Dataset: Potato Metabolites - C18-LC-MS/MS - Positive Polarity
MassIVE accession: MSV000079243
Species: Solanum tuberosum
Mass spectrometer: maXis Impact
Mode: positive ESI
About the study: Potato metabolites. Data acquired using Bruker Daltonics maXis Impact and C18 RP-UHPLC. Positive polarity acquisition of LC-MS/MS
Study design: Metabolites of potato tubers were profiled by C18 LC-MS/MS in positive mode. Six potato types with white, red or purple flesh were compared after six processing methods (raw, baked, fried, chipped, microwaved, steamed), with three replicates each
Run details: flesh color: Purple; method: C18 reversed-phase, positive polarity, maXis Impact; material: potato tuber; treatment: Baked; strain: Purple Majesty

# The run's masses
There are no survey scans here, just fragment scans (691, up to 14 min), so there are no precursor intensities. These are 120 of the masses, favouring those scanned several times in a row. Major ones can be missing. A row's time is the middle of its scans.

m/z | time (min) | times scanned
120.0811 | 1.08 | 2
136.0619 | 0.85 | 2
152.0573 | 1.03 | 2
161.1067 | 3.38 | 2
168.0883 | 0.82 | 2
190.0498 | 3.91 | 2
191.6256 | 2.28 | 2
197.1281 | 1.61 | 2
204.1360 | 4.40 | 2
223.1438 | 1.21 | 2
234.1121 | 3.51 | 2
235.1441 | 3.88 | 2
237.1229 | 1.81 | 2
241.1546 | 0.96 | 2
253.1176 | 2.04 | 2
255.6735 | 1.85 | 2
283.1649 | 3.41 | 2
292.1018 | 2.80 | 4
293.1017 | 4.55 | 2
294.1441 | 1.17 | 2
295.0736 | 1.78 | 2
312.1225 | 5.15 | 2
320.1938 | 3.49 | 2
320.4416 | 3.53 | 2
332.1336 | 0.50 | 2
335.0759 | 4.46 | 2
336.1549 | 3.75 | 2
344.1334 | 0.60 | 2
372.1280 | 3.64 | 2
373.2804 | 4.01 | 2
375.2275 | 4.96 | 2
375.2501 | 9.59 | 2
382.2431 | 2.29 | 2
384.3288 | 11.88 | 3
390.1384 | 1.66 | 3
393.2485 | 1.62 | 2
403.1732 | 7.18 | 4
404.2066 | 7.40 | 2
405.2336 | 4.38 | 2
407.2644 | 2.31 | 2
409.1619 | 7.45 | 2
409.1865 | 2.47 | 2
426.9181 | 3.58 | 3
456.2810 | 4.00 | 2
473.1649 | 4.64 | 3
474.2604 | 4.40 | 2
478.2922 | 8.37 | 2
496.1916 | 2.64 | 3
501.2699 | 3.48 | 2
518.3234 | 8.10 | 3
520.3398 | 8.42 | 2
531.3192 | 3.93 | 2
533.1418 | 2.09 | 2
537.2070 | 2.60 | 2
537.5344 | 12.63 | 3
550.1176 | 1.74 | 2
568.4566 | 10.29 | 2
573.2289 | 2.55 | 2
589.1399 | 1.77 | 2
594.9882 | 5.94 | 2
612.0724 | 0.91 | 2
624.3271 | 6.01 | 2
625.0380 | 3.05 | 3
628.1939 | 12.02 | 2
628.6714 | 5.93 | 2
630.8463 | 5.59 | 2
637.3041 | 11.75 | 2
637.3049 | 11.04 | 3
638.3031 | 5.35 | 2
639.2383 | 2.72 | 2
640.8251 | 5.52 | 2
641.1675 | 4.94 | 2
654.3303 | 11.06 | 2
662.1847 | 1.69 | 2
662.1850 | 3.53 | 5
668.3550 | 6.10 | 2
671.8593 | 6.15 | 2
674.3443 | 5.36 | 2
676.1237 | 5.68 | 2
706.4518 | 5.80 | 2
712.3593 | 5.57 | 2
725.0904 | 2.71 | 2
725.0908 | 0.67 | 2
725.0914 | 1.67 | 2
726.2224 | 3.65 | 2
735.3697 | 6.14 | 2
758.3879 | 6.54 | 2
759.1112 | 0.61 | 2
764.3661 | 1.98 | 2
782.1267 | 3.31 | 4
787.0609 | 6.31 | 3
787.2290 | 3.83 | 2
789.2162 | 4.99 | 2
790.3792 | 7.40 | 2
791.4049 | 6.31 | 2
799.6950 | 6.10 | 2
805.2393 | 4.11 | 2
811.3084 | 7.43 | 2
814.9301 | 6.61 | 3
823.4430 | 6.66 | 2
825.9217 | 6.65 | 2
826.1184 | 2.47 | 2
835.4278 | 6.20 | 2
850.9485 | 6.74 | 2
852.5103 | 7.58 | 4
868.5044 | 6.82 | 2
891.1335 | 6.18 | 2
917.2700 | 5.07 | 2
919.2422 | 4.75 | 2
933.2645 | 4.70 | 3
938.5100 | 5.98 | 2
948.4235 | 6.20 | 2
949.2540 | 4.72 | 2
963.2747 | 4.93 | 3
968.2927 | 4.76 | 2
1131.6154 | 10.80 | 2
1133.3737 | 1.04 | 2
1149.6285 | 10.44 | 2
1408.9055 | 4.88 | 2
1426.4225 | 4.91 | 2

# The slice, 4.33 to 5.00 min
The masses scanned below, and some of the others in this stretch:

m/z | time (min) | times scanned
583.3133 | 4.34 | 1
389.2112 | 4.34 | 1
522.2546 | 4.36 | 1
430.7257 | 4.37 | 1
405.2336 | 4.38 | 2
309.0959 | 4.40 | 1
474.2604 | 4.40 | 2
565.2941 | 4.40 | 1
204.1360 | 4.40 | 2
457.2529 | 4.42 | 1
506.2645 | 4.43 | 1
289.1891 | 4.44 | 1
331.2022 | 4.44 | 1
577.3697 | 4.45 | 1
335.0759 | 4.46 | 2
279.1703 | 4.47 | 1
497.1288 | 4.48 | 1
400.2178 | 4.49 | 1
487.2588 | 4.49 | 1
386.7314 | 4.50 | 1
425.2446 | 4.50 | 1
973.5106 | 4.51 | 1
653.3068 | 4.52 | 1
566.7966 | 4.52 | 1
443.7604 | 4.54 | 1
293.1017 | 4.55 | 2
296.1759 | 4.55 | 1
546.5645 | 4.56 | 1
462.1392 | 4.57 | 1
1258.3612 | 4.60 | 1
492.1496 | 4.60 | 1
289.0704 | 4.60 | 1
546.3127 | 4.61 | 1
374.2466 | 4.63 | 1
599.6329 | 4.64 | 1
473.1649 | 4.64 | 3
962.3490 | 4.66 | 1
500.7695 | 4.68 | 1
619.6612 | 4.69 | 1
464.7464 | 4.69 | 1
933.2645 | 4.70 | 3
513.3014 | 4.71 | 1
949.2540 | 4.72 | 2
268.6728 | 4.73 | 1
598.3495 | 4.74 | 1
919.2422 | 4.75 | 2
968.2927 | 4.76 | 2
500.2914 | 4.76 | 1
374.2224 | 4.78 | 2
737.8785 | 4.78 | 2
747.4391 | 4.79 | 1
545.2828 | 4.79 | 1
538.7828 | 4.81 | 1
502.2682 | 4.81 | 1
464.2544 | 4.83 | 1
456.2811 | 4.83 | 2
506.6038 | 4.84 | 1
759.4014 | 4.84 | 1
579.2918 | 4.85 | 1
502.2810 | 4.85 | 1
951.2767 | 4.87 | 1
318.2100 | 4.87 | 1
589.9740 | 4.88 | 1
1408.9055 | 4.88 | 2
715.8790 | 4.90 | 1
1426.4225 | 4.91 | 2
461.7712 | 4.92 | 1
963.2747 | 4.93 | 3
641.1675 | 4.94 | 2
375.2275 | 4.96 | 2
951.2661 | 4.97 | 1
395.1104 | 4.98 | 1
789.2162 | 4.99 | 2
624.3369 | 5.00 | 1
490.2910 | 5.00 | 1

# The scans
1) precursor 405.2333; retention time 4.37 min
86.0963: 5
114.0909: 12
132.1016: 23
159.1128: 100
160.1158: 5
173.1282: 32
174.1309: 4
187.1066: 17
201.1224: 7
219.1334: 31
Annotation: C17H33N4O7+; most likely C17H32N4O7 as [M+H]+. No structure assigned. Confidence 0.99.
Assigned peaks:
m/z 219.1334 C9H19N2O4+
m/z 201.1224 C9H17N2O3+
m/z 187.1066 C8H15N2O3+
m/z 173.1282 C8H17N2O2+
m/z 159.1128 C7H15N2O2+
m/z 132.1016 C6H14NO2+
m/z 114.0909 C6H12NO+
m/z 86.0963 C5H12N+
Chance of each structure for C17H32N4O7 [M+H]+:
CC(C)CC(NC(=O)C(CO)NC(=O)C(NC(=O)C(N)CO)C(C)C)C(=O)O (in silico) (0.16)
CCC(C)C(NC(=O)C(CO)NC(=O)C(NC(=O)C(N)CO)C(C)C)C(=O)O (in silico) (0.06)
other (0.78)

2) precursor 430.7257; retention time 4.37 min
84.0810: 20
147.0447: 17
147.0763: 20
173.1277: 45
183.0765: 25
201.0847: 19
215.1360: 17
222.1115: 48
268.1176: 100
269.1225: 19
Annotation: By mass alone: 84.0810 C5H10N+.

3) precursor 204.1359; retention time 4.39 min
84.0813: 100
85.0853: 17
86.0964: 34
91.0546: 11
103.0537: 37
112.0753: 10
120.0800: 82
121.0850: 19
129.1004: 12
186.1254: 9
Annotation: C8H18N3O3+; most likely C8H17N3O3 as [M+H]+. No structure assigned.

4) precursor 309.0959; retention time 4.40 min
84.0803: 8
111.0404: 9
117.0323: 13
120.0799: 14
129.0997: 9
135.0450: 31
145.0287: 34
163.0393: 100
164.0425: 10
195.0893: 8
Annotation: Losses from the precursor: C6H10O4 to 163.0393. By mass alone: 84.0803 C5H10N+.

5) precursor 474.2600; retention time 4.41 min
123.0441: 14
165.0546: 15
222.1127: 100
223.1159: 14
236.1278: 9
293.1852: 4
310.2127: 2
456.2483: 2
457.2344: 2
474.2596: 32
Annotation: Likely Di-dihydrocaffeoyl spermidine, O=C(CCc1ccc(O)c(O)c1)NCCCCNCCCNC(=O)CCc1ccc(O)c(O)c1 (C25H35N3O6, [M+H]+). Confidence 0.81. Class: Phenols.
Assigned peaks:
m/z 474.2596 precursor
m/z 293.1852 C16H25N2O3+
m/z 236.1278 C13H18NO3+ (piece *CCCCNC(=O)CCc1ccc(O)c(O)c1)
m/z 222.1127 C12H16NO3+ (piece *CCCNC(=O)CCc1ccc(O)c(O)c1)
m/z 165.0546 C9H9O3+ (piece *C(=O)CCc1ccc(O)c(O)c1)
m/z 123.0441 C7H7O2+ (piece *Cc1ccc(O)c(O)c1)
Chance of each structure for C25H35N3O6 [M+H]+:
Di-dihydrocaffeoyl spermidine, O=C(CCc1ccc(O)c(O)c1)NCCCCNCCCNC(=O)CCc1ccc(O)c(O)c1 (0.81)
NCCCCN(CCCNC(=O)CCc1ccc(O)c(O)c1)C(=O)CCc1ccc(O)c(O)c1 (0.06)
NCCCNCCCCN(C(=O)CCc1ccc(O)c(O)c1)C(=O)CCc1ccc(O)c(O)c1 (0.03)
NCCCN(CCCCNC(=O)CCc1ccc(O)c(O)c1)C(=O)CCc1ccc(O)c(O)c1 (0.03)
other (0.07)

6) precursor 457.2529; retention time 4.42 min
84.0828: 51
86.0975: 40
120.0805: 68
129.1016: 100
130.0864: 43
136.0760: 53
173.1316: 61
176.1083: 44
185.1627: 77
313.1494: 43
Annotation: By mass alone: 86.0975 C5H12N+.

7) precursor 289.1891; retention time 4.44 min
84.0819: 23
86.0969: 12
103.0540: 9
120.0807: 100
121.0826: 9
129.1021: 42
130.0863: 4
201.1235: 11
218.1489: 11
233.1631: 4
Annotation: Ranked ion formulas (unconfirmed): C17H25N2O2+, score 0.13. By mass alone: 103.0540 C8H7+, 86.0969 C5H12N+, 84.0819 C5H10N+.

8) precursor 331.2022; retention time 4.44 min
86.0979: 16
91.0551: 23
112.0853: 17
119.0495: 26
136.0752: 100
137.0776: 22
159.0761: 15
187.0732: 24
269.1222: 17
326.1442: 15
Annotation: Ranked ion formulas (unconfirmed): C19H27N2O3+, score 0.14. By mass alone: 91.0551 C7H7+.

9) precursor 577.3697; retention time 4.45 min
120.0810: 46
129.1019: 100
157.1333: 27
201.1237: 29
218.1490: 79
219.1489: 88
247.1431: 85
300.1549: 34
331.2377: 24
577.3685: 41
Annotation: [M+H]+ of C29H48N6O6; a weak lead is CC(C)CC(NC(=O)C(N)CCCCN)C(=O)NC(C(=O)NC(Cc1ccccc1)C(=O)NC(C)C(=O)O)C(C)C or something close to it. Confidence 0.51.
Assigned peaks:
m/z 577.3685 precursor
m/z 331.2377 C20H31N2O2+
m/z 300.1549 C13H22N3O5+
m/z 247.1431 C14H19N2O2+
m/z 219.1489 C13H19N2O+
m/z 218.1490 C9H20N3O3+
m/z 201.1237 C9H17N2O3+
m/z 157.1333 C8H17N2O+

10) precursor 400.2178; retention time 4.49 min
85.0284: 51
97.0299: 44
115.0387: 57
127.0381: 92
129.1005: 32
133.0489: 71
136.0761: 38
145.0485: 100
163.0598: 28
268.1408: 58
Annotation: The ion is C16H34NO10+. Confidence 0.99.
Assigned peaks:
m/z 268.1408 C10H22NO7+
m/z 163.0598 C6H11O5+
m/z 145.0485 C6H9O4+
m/z 133.0489 C5H9O4+
m/z 127.0381 C6H7O3+
m/z 115.0387 C5H7O3+
m/z 85.0284 C4H5O2+

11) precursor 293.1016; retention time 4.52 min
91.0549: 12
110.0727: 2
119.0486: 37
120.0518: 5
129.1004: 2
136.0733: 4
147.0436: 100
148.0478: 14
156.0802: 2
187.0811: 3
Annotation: The ion is C15H17O6+. Confidence 0.99.
Assigned peaks:
m/z 147.0436 C9H7O2+
m/z 119.0486 C8H7O+
m/z 91.0549 C7H7+

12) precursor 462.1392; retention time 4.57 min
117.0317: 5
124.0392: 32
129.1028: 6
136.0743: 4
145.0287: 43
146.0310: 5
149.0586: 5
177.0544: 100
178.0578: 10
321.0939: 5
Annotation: C22H24NO10+; most likely C22H23NO10 as [M+H]+. No structure assigned. Confidence 0.94. Class: Cinnamic acids and derivatives.
Assigned peaks:
m/z 321.0939 C16H17O7+
m/z 177.0544 C10H9O3+
m/z 149.0586 C9H9O2+
m/z 145.0287 C9H5O2+
m/z 124.0392 C6H6NO2+
Chance of each structure for C22H23NO10 [M+H]+:
COc1cc(C=CC(=O)OCC2OC(OC(=O)c3cccnc3)C(O)C(O)C2O)ccc1O (in silico) (0.10)
COc1cc(C=CC(=O)OCC2OC([n+]3cccc(C(=O)[O-])c3)C(O)C(O)C2O)ccc1O (in silico) (0.06)
other (0.84)

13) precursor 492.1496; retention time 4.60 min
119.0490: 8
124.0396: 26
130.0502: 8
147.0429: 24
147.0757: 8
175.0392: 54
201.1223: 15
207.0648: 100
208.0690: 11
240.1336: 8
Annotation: C23H26NO11+; most likely C23H25NO11 as [M+H]+. No structure assigned. Confidence 0.90. Class: Cinnamic acids and derivatives.
Assigned peaks:
m/z 207.0648 C11H11O4+
m/z 175.0392 C10H7O3+
m/z 147.0429 C9H7O2+
m/z 130.0502 C5H8NO3+
m/z 124.0396 C6H6NO2+
m/z 119.0490 C8H7O+
Chance of each structure for C23H25NO11 [M+H]+:
COc1cc(C=CC(=O)OCC2OC(OC(=O)c3cccnc3)C(O)C(O)C2O)cc(OC)c1O (in silico) (0.22)
other (0.78)

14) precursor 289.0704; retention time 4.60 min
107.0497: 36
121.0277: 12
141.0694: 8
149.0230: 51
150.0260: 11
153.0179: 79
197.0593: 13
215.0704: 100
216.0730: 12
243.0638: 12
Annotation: Putatively Dihydrokaempferol (C15H12O6, [M+H]+): O=C1c2c(O)cc(O)cc2OC(c2ccc(O)cc2)C1O Could also be O=C1C(O)c2c(O)cc(O)cc2OC1c1ccc(O)cc1.
Assigned peaks:
m/z 243.0638 C14H11O4+
m/z 215.0704 C13H11O3+
m/z 197.0593 C13H9O2+
m/z 153.0179 C7H5O4+
m/z 149.0230 C8H5O3+
m/z 121.0277 C7H5O2+
m/z 107.0497 C7H7O+

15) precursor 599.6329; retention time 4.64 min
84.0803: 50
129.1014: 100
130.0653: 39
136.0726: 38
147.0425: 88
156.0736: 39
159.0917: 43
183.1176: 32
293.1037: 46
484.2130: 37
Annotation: By mass alone: 130.0653 C9H8N+, 84.0803 C5H10N+.

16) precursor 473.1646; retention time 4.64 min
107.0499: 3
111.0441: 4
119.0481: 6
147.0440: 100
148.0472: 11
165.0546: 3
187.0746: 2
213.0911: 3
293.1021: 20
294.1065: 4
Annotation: C21H29O12+; most likely C21H28O12 as [M+H]+. No structure assigned. Confidence 0.94.
Assigned peaks:
m/z 293.1021 C15H17O6+
m/z 147.0440 C9H7O2+
m/z 119.0481 C8H7O+
m/z 111.0441 C6H7O2+
Chance of each structure for C21H28O12 [M+H]+:
CC1OC(OCC2OC(O)C(O)C(O)C2O)C(O)C(O)C1OC(=O)C=Cc1ccc(O)cc1 (in silico) (0.10)
CC1OC(OCC2OC(O)C(O)C(O)C2O)C(OC(=O)C=Cc2ccc(O)cc2)C(O)C1O (in silico) (0.05)
other (0.85)

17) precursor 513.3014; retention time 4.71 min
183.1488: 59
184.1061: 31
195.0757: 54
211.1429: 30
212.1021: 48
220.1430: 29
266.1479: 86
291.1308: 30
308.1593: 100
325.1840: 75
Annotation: C23H41N6O7+; most likely C23H40N6O7 as [M+H]+. No structure assigned. Confidence 0.98. Class: Polypeptides.
Assigned peaks:
m/z 325.1840 C10H25N6O6+
m/z 308.1593 C15H22N3O4+
m/z 291.1308 C10H19N4O6+
m/z 212.1021 C9H14N3O3+
m/z 211.1429 C11H19N2O2+
m/z 195.0757 C9H11N2O3+
m/z 183.1488 C10H19N2O+

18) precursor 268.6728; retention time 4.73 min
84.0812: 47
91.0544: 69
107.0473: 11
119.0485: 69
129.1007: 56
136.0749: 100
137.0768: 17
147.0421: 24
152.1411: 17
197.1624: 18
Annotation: Unassigned.

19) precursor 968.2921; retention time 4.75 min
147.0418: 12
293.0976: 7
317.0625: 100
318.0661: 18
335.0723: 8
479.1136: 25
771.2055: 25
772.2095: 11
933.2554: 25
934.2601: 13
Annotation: Tentative composition C43H54NO24+.

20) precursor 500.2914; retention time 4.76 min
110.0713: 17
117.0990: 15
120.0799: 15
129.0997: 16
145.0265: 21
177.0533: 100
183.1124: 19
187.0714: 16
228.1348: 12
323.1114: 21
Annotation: No confident match or formula.

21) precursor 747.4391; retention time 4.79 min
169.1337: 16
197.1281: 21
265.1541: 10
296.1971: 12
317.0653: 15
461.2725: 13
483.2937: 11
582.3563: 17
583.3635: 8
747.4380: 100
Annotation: C36H59N8O9+; most likely C36H58N8O9 as [M+H]+. No structure assigned. Confidence 0.91.
Assigned peaks:
m/z 296.1971 C15H26N3O3+
m/z 265.1541 C14H21N2O3+
m/z 197.1281 C10H17N2O2+
m/z 169.1337 C9H17N2O+

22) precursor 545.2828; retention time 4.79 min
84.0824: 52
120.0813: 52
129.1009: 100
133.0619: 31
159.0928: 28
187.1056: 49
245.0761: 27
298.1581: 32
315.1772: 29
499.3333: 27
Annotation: No annotation.

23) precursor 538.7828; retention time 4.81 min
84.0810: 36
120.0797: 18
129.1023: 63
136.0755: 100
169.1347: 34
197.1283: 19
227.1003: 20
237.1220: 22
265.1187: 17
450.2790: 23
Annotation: By mass alone: 169.1347 C9H17N2O+, 84.0810 C5H10N+.

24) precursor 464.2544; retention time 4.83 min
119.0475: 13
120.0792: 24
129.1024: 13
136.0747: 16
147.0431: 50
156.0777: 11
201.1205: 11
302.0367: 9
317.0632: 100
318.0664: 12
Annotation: Not annotated.

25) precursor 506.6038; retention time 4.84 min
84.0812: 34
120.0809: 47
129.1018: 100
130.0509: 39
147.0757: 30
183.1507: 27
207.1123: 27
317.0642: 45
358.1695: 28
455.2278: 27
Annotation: By mass alone: 147.0757 C5H11N2O3+, 84.0812 C5H10N+.

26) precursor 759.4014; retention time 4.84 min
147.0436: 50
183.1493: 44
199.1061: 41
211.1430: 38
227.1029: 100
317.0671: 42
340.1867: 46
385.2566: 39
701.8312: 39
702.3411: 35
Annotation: Not annotated.

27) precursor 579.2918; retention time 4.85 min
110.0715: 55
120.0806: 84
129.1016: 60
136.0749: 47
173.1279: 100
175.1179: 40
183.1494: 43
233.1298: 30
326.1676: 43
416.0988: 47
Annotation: No annotation.

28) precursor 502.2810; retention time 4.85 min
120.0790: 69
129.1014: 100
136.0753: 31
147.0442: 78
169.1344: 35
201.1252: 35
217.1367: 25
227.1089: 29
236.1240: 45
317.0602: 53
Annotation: By mass alone: 169.1344 C9H17N2O+.

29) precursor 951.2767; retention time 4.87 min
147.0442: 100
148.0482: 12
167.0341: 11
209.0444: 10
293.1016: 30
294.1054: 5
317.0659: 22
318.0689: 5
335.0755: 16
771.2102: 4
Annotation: C43H51O24+; most likely C43H50O24 as [M+H]+. No structure assigned. Confidence 0.80.
Assigned peaks:
m/z 335.0755 C16H15O8+
m/z 317.0659 C16H13O7+
m/z 293.1016 C15H17O6+
m/z 209.0444 C10H9O5+
m/z 167.0341 C8H7O4+
m/z 147.0442 C9H7O2+

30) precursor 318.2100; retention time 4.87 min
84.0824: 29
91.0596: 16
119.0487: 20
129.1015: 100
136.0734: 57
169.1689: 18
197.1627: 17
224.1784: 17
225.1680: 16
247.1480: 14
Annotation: No annotation.

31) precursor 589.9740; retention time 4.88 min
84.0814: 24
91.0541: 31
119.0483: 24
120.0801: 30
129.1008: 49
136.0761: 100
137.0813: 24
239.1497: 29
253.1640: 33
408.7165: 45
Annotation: By mass alone: 91.0541 C7H7+, 84.0814 C5H10N+.

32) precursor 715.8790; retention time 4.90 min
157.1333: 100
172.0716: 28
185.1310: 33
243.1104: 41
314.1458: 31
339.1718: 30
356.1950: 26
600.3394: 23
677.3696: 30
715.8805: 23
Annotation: Not annotated.

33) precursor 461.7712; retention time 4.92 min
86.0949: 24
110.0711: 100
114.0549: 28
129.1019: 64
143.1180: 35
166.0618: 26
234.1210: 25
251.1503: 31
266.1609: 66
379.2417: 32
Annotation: By mass alone: 114.0549 C5H8NO2+.

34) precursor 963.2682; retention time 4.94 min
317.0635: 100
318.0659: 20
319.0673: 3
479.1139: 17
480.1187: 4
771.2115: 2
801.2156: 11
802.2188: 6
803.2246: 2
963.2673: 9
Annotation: [M]+ of C44H51O24; a weak lead is COc1cc(C=CC(=O)OC2C(C)OC(OCC3OC(Oc4cc5c(OC6OC(CO)C(O)C(O)C6O)cc(O)cc5[o+]c4-c4cc(O)c(O)c(OC)c4)C(O)C(O)C3O)C(O)C2O)ccc1O or something close to it. Confidence 0.53.
Assigned peaks:
m/z 963.2673 precursor
m/z 479.1139 C29H19O7+
m/z 317.0635 C16H13O7+
Chance of each structure for C44H51O24 [M]+:
COc1cc(C=CC(=O)OC2C(C)OC(OCC3OC(Oc4cc5c(OC6OC(CO)C(O)C(O)C6O)cc(O)cc5[o+]c4-c4cc(O)c(O)c(OC)c4)C(O)C(O)C3O)C(O)C2O)ccc1O (0.33)
COc1ccc(C=CC(=O)OC2C(C)OC(OCC3OC(Oc4cc5c(OC6OC(CO)C(O)C(O)C6O)cc(O)cc5[o+]c4-c4cc(O)c(O)c(OC)c4)C(O)C(O)C3O)C(O)C2O)cc1O (0.04)
COc1cc(C=CC(=O)OC2C(O)C(C)OC(OC3C(CO)OC(Oc4cc5c(OC6OC(CO)C(O)C(O)C6O)cc(O)cc5[o+]c4-c4cc(O)c(O)c(OC)c4)C(O)C3O)C2O)ccc1O (0.04)
other (0.59)

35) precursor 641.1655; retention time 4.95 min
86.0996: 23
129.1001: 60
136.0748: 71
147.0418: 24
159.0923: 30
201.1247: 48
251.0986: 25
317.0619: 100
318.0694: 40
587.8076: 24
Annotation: Tentative composition C28H33O17+. A better scan would help confirm this. Much of the strong signal is not assigned to this ion.

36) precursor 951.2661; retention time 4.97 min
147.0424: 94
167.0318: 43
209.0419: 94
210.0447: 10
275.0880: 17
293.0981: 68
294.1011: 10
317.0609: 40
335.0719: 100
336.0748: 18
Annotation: Tentative composition C43H49O24+. What was isolated is the M+2 isotope of that ion.

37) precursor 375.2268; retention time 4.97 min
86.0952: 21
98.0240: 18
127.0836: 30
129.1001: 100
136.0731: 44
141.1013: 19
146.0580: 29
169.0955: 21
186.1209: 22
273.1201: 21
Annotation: By mass alone: 98.0240 C4H4NO2+, 86.0952 C5H12N+.

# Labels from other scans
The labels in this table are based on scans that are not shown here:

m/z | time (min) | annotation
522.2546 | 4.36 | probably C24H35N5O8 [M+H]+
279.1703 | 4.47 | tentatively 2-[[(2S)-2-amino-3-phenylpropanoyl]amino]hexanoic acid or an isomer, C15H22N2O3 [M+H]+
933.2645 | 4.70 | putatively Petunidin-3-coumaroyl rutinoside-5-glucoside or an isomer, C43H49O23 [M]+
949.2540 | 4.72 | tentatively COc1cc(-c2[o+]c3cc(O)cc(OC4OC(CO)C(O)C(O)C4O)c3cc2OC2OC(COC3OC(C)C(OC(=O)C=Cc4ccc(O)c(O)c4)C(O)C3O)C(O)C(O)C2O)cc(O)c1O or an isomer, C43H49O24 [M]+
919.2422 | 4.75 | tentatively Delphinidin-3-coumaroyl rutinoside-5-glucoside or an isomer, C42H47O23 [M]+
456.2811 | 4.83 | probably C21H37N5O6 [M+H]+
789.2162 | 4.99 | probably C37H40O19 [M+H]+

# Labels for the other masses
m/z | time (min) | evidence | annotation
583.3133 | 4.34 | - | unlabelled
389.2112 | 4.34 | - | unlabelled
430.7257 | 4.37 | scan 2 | unlabelled
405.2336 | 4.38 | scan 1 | probably C17H32N4O7 [M+H]+
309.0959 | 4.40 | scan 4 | unlabelled
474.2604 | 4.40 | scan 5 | likely Di-dihydrocaffeoyl spermidine, C25H35N3O6 [M+H]+
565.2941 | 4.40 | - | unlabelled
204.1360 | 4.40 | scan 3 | probably C8H17N3O3 [M+H]+
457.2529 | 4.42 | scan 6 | unlabelled
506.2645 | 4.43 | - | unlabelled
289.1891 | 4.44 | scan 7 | unlabelled
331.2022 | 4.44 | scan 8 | unlabelled
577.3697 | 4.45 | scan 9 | tentatively CC(C)CC(NC(=O)C(N)CCCCN)C(=O)NC(C(=O)NC(Cc1ccccc1)C(=O)NC(C)C(=O)O)C(C)C or an isomer, C29H48N6O6 [M+H]+
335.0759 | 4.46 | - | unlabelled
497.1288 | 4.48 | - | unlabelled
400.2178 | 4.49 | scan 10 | C16H34NO10+
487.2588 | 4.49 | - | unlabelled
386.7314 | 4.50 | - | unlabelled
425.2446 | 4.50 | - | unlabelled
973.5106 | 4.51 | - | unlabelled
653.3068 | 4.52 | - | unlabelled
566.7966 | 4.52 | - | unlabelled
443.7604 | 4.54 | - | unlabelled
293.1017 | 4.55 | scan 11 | C15H17O6+
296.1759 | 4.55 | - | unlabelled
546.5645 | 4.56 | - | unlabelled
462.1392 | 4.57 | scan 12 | probably C22H23NO10 [M+H]+
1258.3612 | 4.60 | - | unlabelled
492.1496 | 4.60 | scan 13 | probably C23H25NO11 [M+H]+
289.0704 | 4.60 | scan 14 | putatively Dihydrokaempferol or an isomer, C15H12O6 [M+H]+
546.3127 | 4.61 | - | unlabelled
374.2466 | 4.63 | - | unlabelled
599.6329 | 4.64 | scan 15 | unlabelled
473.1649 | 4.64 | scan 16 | probably C21H28O12 [M+H]+
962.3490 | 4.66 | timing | probably [2M+NH4]+ of the molecule that gives 473.1649 (C21H28O12)
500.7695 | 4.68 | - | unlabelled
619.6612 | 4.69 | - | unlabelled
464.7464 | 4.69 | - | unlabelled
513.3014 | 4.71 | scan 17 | probably C23H40N6O7 [M+H]+
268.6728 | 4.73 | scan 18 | unlabelled
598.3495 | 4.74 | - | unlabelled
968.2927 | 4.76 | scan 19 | tentatively C43H54NO24+
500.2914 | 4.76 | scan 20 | unlabelled
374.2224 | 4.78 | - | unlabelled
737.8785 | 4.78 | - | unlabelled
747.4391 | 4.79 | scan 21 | probably C36H58N8O9 [M+H]+
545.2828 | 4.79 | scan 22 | unlabelled
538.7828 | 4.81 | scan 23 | unlabelled
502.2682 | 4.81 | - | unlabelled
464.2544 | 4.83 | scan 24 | unlabelled
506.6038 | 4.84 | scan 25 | unlabelled
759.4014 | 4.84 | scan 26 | unlabelled
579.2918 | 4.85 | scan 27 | unlabelled
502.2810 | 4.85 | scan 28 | unlabelled
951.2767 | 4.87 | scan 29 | probably C43H50O24 [M+H]+
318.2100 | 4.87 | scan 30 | unlabelled
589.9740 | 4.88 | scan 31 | unlabelled
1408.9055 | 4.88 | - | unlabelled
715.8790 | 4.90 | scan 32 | unlabelled
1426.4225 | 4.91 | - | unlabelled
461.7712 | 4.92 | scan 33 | unlabelled
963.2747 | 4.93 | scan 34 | tentatively COc1cc(C=CC(=O)OC2C(C)OC(OCC3OC(Oc4cc5c(OC6OC(CO)C(O)C(O)C6O)cc(O)cc5[o+]c4-c4cc(O)c(O)c(OC)c4)C(O)C(O)C3O)C(O)C2O)ccc1O or an isomer, C44H51O24 [M]+
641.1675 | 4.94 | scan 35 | tentatively C28H33O17+ (the spectrum may be mixed)
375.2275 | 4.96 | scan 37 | unlabelled
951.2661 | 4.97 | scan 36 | perhaps an isotope peak of C43H49O24+
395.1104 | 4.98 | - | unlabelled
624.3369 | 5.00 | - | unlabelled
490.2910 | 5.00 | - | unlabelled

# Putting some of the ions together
- At 4.64 min, 2 masses probably come from one molecule, C21H28O12: 473.1649 [M+H]+ and 962.3490 [2M+NH4]+.